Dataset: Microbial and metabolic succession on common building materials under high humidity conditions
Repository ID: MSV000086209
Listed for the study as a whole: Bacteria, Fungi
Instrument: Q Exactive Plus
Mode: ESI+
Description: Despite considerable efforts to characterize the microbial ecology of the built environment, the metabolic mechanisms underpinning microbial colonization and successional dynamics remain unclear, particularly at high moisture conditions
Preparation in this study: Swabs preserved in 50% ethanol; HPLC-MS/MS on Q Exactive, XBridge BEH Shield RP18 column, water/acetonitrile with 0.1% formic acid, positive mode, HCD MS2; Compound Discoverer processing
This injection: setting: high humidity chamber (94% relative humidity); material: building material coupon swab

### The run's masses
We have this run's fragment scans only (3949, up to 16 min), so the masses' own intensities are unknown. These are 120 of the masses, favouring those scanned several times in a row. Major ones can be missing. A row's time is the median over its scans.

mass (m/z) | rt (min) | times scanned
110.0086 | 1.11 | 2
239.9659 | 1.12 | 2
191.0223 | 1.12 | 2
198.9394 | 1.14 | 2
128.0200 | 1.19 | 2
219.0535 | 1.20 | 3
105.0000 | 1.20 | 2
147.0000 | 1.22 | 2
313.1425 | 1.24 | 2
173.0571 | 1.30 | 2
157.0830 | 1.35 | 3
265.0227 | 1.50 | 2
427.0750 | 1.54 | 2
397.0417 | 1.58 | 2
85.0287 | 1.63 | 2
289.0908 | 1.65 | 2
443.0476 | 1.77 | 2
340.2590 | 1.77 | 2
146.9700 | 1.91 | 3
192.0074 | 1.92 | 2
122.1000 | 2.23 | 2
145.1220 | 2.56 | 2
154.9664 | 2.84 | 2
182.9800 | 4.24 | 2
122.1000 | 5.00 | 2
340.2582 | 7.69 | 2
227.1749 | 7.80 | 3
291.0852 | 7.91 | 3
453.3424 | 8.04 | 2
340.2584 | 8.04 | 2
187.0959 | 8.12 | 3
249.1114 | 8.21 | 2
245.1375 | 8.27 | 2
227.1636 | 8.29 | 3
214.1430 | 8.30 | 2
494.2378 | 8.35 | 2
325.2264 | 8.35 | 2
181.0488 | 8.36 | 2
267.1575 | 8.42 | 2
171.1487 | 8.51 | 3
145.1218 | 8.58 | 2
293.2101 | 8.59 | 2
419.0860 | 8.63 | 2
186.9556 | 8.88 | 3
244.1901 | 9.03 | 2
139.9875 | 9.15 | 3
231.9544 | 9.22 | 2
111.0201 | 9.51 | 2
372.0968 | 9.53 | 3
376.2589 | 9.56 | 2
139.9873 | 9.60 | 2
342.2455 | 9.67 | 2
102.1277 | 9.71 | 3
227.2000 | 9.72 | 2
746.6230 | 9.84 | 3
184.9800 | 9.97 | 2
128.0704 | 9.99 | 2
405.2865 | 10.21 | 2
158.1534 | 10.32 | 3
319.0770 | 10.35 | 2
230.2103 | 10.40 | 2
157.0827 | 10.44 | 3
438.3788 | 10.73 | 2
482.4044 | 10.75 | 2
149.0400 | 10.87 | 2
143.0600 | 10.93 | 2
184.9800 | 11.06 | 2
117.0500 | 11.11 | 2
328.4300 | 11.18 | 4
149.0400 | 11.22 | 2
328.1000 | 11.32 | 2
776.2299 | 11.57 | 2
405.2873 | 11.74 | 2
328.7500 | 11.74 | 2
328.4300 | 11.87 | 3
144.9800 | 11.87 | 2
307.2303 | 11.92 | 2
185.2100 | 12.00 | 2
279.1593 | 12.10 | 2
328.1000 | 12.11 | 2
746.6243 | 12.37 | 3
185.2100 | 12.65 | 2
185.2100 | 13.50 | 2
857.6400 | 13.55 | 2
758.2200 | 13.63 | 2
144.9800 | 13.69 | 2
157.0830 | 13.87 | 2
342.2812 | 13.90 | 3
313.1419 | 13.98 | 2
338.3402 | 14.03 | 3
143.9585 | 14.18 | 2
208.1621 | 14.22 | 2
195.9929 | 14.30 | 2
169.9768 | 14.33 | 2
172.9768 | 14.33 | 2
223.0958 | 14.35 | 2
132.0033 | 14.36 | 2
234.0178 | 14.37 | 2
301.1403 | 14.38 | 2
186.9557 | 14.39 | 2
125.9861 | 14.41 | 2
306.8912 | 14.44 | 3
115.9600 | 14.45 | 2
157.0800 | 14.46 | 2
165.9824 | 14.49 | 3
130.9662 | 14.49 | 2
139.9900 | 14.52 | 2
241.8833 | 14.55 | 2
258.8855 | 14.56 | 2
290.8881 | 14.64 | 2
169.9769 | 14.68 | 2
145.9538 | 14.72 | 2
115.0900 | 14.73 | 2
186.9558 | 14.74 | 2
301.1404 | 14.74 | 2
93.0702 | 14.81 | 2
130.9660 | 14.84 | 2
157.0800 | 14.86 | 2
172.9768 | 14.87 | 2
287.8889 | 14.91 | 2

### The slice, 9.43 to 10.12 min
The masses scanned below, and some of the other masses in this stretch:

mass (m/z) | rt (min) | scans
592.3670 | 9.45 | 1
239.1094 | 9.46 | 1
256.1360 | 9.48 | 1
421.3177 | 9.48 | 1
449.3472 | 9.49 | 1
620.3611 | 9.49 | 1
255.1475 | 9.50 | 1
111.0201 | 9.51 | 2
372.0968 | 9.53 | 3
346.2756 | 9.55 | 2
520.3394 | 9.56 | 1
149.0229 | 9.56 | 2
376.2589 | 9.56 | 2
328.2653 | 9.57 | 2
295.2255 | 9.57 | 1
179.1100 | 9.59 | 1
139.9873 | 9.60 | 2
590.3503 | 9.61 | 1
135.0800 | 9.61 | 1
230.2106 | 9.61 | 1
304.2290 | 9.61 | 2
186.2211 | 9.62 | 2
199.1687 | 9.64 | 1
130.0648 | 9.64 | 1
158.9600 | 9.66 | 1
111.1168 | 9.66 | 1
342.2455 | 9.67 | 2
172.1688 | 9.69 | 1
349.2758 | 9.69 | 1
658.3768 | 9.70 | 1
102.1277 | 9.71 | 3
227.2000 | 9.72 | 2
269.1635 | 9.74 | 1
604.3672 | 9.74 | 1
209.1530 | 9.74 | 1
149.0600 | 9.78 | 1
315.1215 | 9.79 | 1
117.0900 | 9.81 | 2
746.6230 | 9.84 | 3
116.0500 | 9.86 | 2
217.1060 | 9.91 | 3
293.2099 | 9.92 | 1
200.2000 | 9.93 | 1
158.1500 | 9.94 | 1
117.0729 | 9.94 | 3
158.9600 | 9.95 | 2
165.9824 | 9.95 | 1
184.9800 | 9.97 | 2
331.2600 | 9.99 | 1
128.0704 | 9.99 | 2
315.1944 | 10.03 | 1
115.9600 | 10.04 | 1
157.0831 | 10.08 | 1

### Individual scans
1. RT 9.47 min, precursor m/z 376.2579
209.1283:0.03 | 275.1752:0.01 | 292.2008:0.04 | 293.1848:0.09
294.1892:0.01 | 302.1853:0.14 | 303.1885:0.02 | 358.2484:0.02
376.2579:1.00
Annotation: Ion formula C21H34N3O3+; adduct and structure open. Estimated probability 0.93. Likely class: Benzene and substituted derivatives.
Annotated peaks:
209.1283 C11H17N2O2+
275.1752 C16H23N2O2+
292.2008 C16H26N3O2+
293.1848 C16H25N2O3+
302.1853 C17H24N3O2+
358.2484 C21H32N3O2+
376.2579 precursor

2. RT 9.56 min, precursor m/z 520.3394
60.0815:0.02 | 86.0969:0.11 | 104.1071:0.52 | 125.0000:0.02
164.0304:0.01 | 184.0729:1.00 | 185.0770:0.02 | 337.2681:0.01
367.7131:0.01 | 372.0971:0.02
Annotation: Level 3: LPC 18:2 | C26H50NO7P | [M+H]+.
Annotated peaks:
86.0969 C5H12N+
104.1071 C5H14NO+
184.0729 C5H15NO4P+

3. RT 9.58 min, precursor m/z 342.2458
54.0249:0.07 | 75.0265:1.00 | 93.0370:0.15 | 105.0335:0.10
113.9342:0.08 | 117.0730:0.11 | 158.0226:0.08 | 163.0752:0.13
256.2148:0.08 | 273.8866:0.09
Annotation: Tentative composition C19H36NO2S+. This scan alone may not settle the call. Estimated probability 0.80.
Annotated peaks:
75.0265 C3H7S+
93.0370 C3H9OS+
105.0335 C7H5O+
117.0730 C6H13S+
163.0752 C10H11O2+

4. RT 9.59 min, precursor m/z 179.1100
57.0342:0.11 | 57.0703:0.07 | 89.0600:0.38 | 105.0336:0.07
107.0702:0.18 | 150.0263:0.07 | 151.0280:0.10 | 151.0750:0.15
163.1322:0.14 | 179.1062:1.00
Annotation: Low-mass fragments fit 89.0600 C4H9O2+, 57.0703 C4H9+. Possible markers: 89.0600 (polyethylene glycol unit). No formula scored well. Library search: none.

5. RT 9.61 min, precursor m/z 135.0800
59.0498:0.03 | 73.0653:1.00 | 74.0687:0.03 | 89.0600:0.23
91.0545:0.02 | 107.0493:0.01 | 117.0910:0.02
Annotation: Ion formula C9H11O+; adduct and structure open.

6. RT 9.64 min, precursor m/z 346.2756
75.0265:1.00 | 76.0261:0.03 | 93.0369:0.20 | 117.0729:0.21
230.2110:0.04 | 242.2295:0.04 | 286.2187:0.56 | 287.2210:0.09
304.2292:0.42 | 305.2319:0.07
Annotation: Neutral losses: C3H6 to 304.2292. Tentative formulas, best first: C19H40NO2S+ 0.12. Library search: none.

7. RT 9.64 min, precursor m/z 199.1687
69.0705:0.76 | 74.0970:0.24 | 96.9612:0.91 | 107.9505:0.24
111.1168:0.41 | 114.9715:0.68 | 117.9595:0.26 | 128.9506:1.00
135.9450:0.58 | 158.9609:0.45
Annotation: Ion C12H23O2+, likely [M+H]+ of C12H22O2; structure open. Some main peaks are unassigned, so the spectrum may be mixed.

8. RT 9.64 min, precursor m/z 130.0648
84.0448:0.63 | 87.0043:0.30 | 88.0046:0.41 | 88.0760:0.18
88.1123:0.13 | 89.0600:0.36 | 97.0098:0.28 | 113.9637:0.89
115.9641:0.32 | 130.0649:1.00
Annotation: Tentative composition C9H8N+. The call may need more than this one scan. Some main peaks are unassigned, so the spectrum may be mixed.

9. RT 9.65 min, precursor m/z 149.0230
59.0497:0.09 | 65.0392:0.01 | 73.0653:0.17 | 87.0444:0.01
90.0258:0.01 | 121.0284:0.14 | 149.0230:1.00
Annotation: Ion formula C8H5O3+; adduct and structure open. This scan alone may not settle the call.

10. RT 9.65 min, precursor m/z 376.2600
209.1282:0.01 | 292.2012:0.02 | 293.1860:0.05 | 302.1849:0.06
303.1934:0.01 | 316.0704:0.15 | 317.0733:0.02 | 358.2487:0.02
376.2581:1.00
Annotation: Tentative composition C21H34N3O3+.

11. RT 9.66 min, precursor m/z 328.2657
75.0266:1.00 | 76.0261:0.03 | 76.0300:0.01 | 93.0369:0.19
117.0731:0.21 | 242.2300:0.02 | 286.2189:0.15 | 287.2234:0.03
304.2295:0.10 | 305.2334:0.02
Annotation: Neutral losses: C3H6 to 286.2189. Tentative formulas, best first: C19H38NOS+ 0.35. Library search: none.

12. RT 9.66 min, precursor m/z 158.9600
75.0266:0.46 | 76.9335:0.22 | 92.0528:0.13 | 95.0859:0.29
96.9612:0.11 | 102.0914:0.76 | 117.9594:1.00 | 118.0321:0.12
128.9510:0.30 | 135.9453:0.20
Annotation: Reads as inorganic or metal-containing ion. This scan alone may not settle the call. Estimated probability 0.72.

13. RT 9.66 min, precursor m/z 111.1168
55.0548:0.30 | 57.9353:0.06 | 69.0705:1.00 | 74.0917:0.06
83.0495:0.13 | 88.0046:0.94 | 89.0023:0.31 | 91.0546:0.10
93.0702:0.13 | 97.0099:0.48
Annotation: Ion formula C8H15+; adduct and structure open.

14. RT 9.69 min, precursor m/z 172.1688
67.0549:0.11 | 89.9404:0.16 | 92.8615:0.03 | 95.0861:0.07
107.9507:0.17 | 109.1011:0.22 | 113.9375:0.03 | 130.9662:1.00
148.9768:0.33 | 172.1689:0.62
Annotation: Tentative composition C10H22NO+. This scan alone may not settle the call. Some main peaks are unassigned, so the spectrum may be mixed.

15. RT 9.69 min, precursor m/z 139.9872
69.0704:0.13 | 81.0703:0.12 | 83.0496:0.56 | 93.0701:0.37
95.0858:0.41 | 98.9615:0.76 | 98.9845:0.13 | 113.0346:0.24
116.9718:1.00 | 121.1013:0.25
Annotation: No formula scored well. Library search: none.

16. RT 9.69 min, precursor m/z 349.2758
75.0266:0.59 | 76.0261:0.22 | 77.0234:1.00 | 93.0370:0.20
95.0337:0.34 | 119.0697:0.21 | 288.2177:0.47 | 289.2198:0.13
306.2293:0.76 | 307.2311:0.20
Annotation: Low-mass fragments fit 119.0697 C5H11O3+, 77.0234 C2H5O3+. No formula scored well. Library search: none.

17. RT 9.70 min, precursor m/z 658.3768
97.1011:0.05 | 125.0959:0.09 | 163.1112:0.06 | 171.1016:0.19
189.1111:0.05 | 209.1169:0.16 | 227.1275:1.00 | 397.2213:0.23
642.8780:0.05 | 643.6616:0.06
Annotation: Ion C33H56NO12+, likely [M+NH4]+ of C33H52O12; structure open. Estimated probability 0.72.
Annotated peaks:
97.1011 C7H13+
125.0959 C8H13O+
163.1112 C11H15O+
171.1016 C9H15O3+
189.1111 C9H17O4+
209.1169 C12H17O3+
227.1275 C12H19O4+
397.2213 C21H33O7+

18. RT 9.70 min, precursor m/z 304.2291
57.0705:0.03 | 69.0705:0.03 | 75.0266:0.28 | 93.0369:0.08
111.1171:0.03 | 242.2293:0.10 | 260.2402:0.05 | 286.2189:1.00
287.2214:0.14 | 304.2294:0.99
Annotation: Neutral losses: H2O to 286.2189. Tentative formulas, best first: C16H34NO2S+ 0.45. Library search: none.

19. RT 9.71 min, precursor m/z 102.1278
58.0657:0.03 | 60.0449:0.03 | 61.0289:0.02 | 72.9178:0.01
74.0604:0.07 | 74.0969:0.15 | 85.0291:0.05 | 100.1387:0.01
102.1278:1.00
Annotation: Likely Triethylamine, CCN(CC)CC (C6H15N, [M+H]+). Estimated probability 0.79. Likely class: Organonitrogen compounds.
Ranked candidates for C6H15N [M+H]+:
Triethylamine, CCN(CC)CC (0.79)
not listed (0.21)
Annotated peaks:
58.0657 C3H8N+
74.0969 C4H12N+
102.1278 precursor

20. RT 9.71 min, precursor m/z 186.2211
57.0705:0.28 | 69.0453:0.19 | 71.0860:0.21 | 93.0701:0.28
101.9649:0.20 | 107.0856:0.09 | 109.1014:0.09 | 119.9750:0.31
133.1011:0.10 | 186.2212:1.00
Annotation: Ion formula C12H28N+; adduct and structure open.

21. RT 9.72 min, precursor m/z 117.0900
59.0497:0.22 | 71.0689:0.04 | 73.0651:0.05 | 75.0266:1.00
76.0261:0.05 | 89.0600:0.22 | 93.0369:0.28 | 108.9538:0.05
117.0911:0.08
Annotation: Ion formula C6H13O2+; adduct and structure open. This scan alone may not settle the call. Some main peaks are unassigned, so the spectrum may be mixed.

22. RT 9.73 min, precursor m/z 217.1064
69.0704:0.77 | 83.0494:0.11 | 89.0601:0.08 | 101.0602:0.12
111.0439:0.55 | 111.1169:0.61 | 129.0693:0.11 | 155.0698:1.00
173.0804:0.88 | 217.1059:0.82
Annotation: [M+H]+ of C10H16O5; best candidate, uncertain: Lactone G (AA-DEG), O=C1CCCCC(=O)OCCOCCO1. Estimated probability 0.67.
Ranked candidates:
Lactone G (AA-DEG), O=C1CCCCC(=O)OCCOCCO1 as [M+H]+ (0.67)
bis(2-hydroxyethyl) hexanedioate, O=C(CCCCC(=O)OCCO)OCCO as [M+H-H2O]+ (0.07)
6-[2-(2-hydroxyethoxy)ethoxy]-6-oxohexanoic acid, O=C(O)CCCCC(=O)OCCOCCO as [M+H-H2O]+ (0.06)
not listed (0.20)
Annotated peaks:
69.0704 C5H9+
83.0494 C5H7O+
89.0601 C4H9O2+
101.0602 C5H9O2+
111.0439 C6H7O2+
111.1169 C8H15+
155.0698 C8H11O3+
173.0804 C8H13O4+
217.1059 precursor

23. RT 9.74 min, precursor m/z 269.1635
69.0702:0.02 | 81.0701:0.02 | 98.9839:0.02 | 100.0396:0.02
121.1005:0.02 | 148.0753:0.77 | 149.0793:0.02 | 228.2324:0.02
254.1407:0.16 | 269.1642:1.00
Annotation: Michler`s ketone, CN(C)c1ccc(C(=O)c2ccc(N(C)C)cc2)cc1; C17H20N2O, [M+H]+. No standard was run. Estimated probability 0.96. Likely class: Benzene and substituted derivatives.
Ranked candidates for C17H20N2O [M+H]+:
Michler`s ketone, CN(C)c1ccc(C(=O)c2ccc(N(C)C)cc2)cc1 (0.96)
not listed (0.04)
Annotated peaks:
148.0753 C9H10NO+ from *C(=O)c1ccc(N(C)C)cc1
254.1407 C16H18N2O+•
269.1642 precursor

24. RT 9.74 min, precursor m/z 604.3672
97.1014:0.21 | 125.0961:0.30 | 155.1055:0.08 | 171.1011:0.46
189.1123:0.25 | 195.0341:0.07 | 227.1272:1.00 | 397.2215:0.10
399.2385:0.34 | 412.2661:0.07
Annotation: Tentative composition C30H54NO11+.
Annotated peaks:
97.1014 C7H13+
125.0961 C8H13O+
155.1055 C9H15O2+
171.1011 C9H15O3+
189.1123 C9H17O4+
227.1272 C12H19O4+
397.2215 C21H33O7+
399.2385 C21H35O7+

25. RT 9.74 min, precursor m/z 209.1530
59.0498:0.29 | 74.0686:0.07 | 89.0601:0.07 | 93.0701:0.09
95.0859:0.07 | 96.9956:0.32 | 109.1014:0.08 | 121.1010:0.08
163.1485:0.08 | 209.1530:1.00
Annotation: Ion formula C13H21O2+; adduct and structure open. Estimated probability 0.96.
Ranked candidates:
CCC1(CC)OC(=O)C2CC=C(C)CC21 as [M+H]+ (0.05)
Fresh decan-2-one, CC1CCC(C(C)C)C2(C1)OC(=O)C(C)O2 as [M+H-H2O]+ (0.04)
CCCC1(C)C=C2OC(=O)C(C)C2CC1 as [M+H]+ (0.04)
CCC1(CC)OC(=O)C2CC(C)=CCC21 as [M+H]+ (0.03)
not listed (0.84)
Annotated peaks:
59.0498 C3H7O+
93.0701 C7H9+
95.0859 C7H11+
109.1014 C8H13+
121.1010 C9H13+
163.1485 C12H19+
209.1530 precursor

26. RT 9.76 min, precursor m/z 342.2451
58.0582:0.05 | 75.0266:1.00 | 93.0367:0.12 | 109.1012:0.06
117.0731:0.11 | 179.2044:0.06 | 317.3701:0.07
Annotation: Tentative composition C19H36NO2S+. Estimated probability 0.83.
Annotated peaks:
75.0266 C3H7S+
93.0367 C3H9OS+
109.1012 C8H13+
117.0731 C6H13S+

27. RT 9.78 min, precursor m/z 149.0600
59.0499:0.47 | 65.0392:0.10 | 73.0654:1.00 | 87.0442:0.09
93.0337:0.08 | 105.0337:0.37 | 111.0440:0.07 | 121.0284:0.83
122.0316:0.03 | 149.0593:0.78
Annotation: Ion formula C9H9O2+; adduct and structure open.

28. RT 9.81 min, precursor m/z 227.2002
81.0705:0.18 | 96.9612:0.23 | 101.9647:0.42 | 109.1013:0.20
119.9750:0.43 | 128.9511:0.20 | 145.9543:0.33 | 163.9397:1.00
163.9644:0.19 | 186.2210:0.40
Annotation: Tentative composition C14H27O2+. Some main peaks are unassigned, so the spectrum may be mixed.

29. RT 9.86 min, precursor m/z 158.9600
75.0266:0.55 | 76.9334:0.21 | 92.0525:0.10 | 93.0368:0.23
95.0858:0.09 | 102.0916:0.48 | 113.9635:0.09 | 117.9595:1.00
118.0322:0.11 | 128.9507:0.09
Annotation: Reads as inorganic or metal-containing ion. This scan alone may not settle the call. Estimated probability 0.73.

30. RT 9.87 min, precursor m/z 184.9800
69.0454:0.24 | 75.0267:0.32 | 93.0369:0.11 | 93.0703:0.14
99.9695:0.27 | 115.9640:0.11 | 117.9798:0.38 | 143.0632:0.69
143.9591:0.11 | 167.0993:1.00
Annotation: No formula scored well. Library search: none.

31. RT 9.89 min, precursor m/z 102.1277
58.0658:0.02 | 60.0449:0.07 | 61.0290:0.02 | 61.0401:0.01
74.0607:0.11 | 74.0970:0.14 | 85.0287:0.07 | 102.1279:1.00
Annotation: Ion formula C6H16N+; adduct and structure open. This scan alone may not settle the call.

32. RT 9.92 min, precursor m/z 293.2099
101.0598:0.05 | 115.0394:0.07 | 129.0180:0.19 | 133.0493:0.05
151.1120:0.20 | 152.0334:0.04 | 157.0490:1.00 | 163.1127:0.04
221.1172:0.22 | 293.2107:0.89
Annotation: Tentative composition C18H29O3+. This scan alone may not settle the call.

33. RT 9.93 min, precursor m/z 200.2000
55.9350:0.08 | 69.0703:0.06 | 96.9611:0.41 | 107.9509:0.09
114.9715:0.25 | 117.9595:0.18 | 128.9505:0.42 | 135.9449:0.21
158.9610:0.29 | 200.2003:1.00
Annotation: Ion C12H26NO+, likely [M+H]+ of C12H25NO; structure open. Some main peaks are unassigned, so the spectrum may be mixed.

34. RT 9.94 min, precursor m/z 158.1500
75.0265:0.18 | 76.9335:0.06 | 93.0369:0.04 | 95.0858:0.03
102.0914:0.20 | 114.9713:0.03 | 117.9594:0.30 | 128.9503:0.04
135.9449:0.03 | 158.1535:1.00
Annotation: No formula scored well. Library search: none.

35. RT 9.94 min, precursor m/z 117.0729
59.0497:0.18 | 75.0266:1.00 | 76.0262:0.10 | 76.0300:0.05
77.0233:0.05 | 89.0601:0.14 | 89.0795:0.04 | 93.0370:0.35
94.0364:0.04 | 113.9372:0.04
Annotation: Tentative composition C6H13S+. This scan alone may not settle the call. Estimated probability 0.73.
Annotated peaks:
75.0266 C3H7S+

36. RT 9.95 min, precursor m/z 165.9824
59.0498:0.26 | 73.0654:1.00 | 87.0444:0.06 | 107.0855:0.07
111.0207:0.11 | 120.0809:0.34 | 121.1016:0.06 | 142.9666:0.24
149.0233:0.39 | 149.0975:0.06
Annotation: No formula scored well. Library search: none.

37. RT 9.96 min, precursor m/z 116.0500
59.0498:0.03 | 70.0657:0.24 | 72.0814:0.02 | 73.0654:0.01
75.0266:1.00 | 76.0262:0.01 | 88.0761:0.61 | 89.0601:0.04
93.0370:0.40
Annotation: No formula scored well. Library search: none.

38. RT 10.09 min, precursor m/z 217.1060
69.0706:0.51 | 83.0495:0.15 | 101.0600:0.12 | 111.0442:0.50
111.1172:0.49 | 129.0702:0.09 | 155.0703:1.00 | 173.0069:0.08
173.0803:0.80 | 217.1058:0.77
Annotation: [M+H]+ of C10H16O5; best candidate, uncertain: Lactone G (AA-DEG), O=C1CCCCC(=O)OCCOCCO1. Estimated probability 0.66.
Ranked candidates:
Lactone G (AA-DEG), O=C1CCCCC(=O)OCCOCCO1 as [M+H]+ (0.66)
bis(2-hydroxyethyl) hexanedioate, O=C(CCCCC(=O)OCCO)OCCO as [M+H-H2O]+ (0.07)
6-[2-(2-hydroxyethoxy)ethoxy]-6-oxohexanoic acid, O=C(O)CCCCC(=O)OCCOCCO as [M+H-H2O]+ (0.06)
not listed (0.21)
Annotated peaks:
69.0706 C5H9+
83.0495 C5H7O+
101.0600 C5H9O2+
111.0442 C6H7O2+
111.1172 C8H15+
155.0703 C8H11O3+
173.0803 C8H13O4+
217.1058 precursor

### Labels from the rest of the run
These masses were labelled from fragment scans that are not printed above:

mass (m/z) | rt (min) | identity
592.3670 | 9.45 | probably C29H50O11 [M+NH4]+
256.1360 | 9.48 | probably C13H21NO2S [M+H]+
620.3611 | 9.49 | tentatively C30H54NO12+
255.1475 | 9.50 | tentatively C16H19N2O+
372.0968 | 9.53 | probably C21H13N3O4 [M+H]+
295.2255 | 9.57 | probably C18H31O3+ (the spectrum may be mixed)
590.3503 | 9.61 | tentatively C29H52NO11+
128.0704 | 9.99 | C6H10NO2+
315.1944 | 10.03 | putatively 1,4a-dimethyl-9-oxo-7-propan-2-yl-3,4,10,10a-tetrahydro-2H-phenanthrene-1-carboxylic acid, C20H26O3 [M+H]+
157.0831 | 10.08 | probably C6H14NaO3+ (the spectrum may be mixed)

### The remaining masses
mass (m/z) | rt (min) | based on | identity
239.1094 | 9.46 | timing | probably [M+H-NH3]+ of the molecule that gives 256.1360 (C13H21NO2S)
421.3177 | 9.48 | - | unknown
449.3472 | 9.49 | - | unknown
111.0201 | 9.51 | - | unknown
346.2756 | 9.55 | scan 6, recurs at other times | unknown (perhaps background, or a peak's tail)
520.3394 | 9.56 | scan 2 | LPC 18:2, C26H50NO7P [M+H]+
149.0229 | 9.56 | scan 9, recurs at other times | probably C8H5O3+ (perhaps background, or a peak's tail)
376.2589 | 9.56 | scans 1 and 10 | C21H34N3O3+
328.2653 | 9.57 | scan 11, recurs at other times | unknown (perhaps background, or a peak's tail)
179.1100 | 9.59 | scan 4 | unknown
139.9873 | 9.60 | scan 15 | unknown
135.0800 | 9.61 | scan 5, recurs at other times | probably C9H11O+ (perhaps background, or a peak's tail)
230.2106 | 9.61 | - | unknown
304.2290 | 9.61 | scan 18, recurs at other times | unknown (perhaps background, or a peak's tail)
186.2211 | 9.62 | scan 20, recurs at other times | probably C12H28N+ (perhaps background, or a peak's tail)
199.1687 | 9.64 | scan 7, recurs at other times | probably C12H22O2 [M+H]+ (the spectrum may be mixed) (perhaps background, or a peak's tail)
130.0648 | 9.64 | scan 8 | tentatively C9H8N+ (the spectrum may be mixed)
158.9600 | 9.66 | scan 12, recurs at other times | probably an inorganic or metal-containing ion (perhaps background, or a peak's tail)
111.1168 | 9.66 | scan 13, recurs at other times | probably C8H15+ (perhaps background, or a peak's tail)
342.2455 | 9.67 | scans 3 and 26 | tentatively C19H36NO2S+
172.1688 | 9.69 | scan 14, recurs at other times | tentatively C10H22NO+ (the spectrum may be mixed) (perhaps background, or a peak's tail)
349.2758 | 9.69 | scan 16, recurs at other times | unknown (perhaps background, or a peak's tail)
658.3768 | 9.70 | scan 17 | probably C33H52O12 [M+NH4]+
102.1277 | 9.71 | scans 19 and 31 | likely Triethylamine, C6H15N [M+H]+, usually a lab contaminant
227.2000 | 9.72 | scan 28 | tentatively C14H27O2+ (the spectrum may be mixed)
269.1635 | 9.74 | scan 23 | Michler`s ketone, C17H20N2O [M+H]+, usually a lab contaminant
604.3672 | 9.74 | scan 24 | tentatively C30H54NO11+
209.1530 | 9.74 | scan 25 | C13H21O2+
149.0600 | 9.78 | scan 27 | probably C9H9O2+
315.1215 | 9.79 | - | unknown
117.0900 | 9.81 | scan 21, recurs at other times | probably C6H13O2+ (the spectrum may be mixed) (perhaps background, or a peak's tail)
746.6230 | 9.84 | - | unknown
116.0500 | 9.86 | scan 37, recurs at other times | unknown (perhaps background, or a peak's tail)
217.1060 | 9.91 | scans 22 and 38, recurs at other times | tentatively Lactone G (AA-DEG), C10H16O5 [M+H]+, usually a lab contaminant (perhaps background, or a peak's tail)
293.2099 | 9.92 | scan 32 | tentatively C18H29O3+
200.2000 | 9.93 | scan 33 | probably C12H25NO [M+H]+ (the spectrum may be mixed)
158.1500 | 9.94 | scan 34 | unknown
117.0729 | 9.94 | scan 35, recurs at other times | tentatively C6H13S+ (perhaps background, or a peak's tail)
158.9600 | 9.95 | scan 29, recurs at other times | probably an inorganic or metal-containing ion (perhaps background, or a peak's tail)
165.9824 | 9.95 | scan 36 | unknown
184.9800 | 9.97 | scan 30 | unknown
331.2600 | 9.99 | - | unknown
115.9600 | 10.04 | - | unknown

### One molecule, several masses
- At 9.48 min, 2 masses probably come from one molecule, C13H21NO2S: 256.1360 [M+H]+ and 239.1094 [M+H-NH3]+.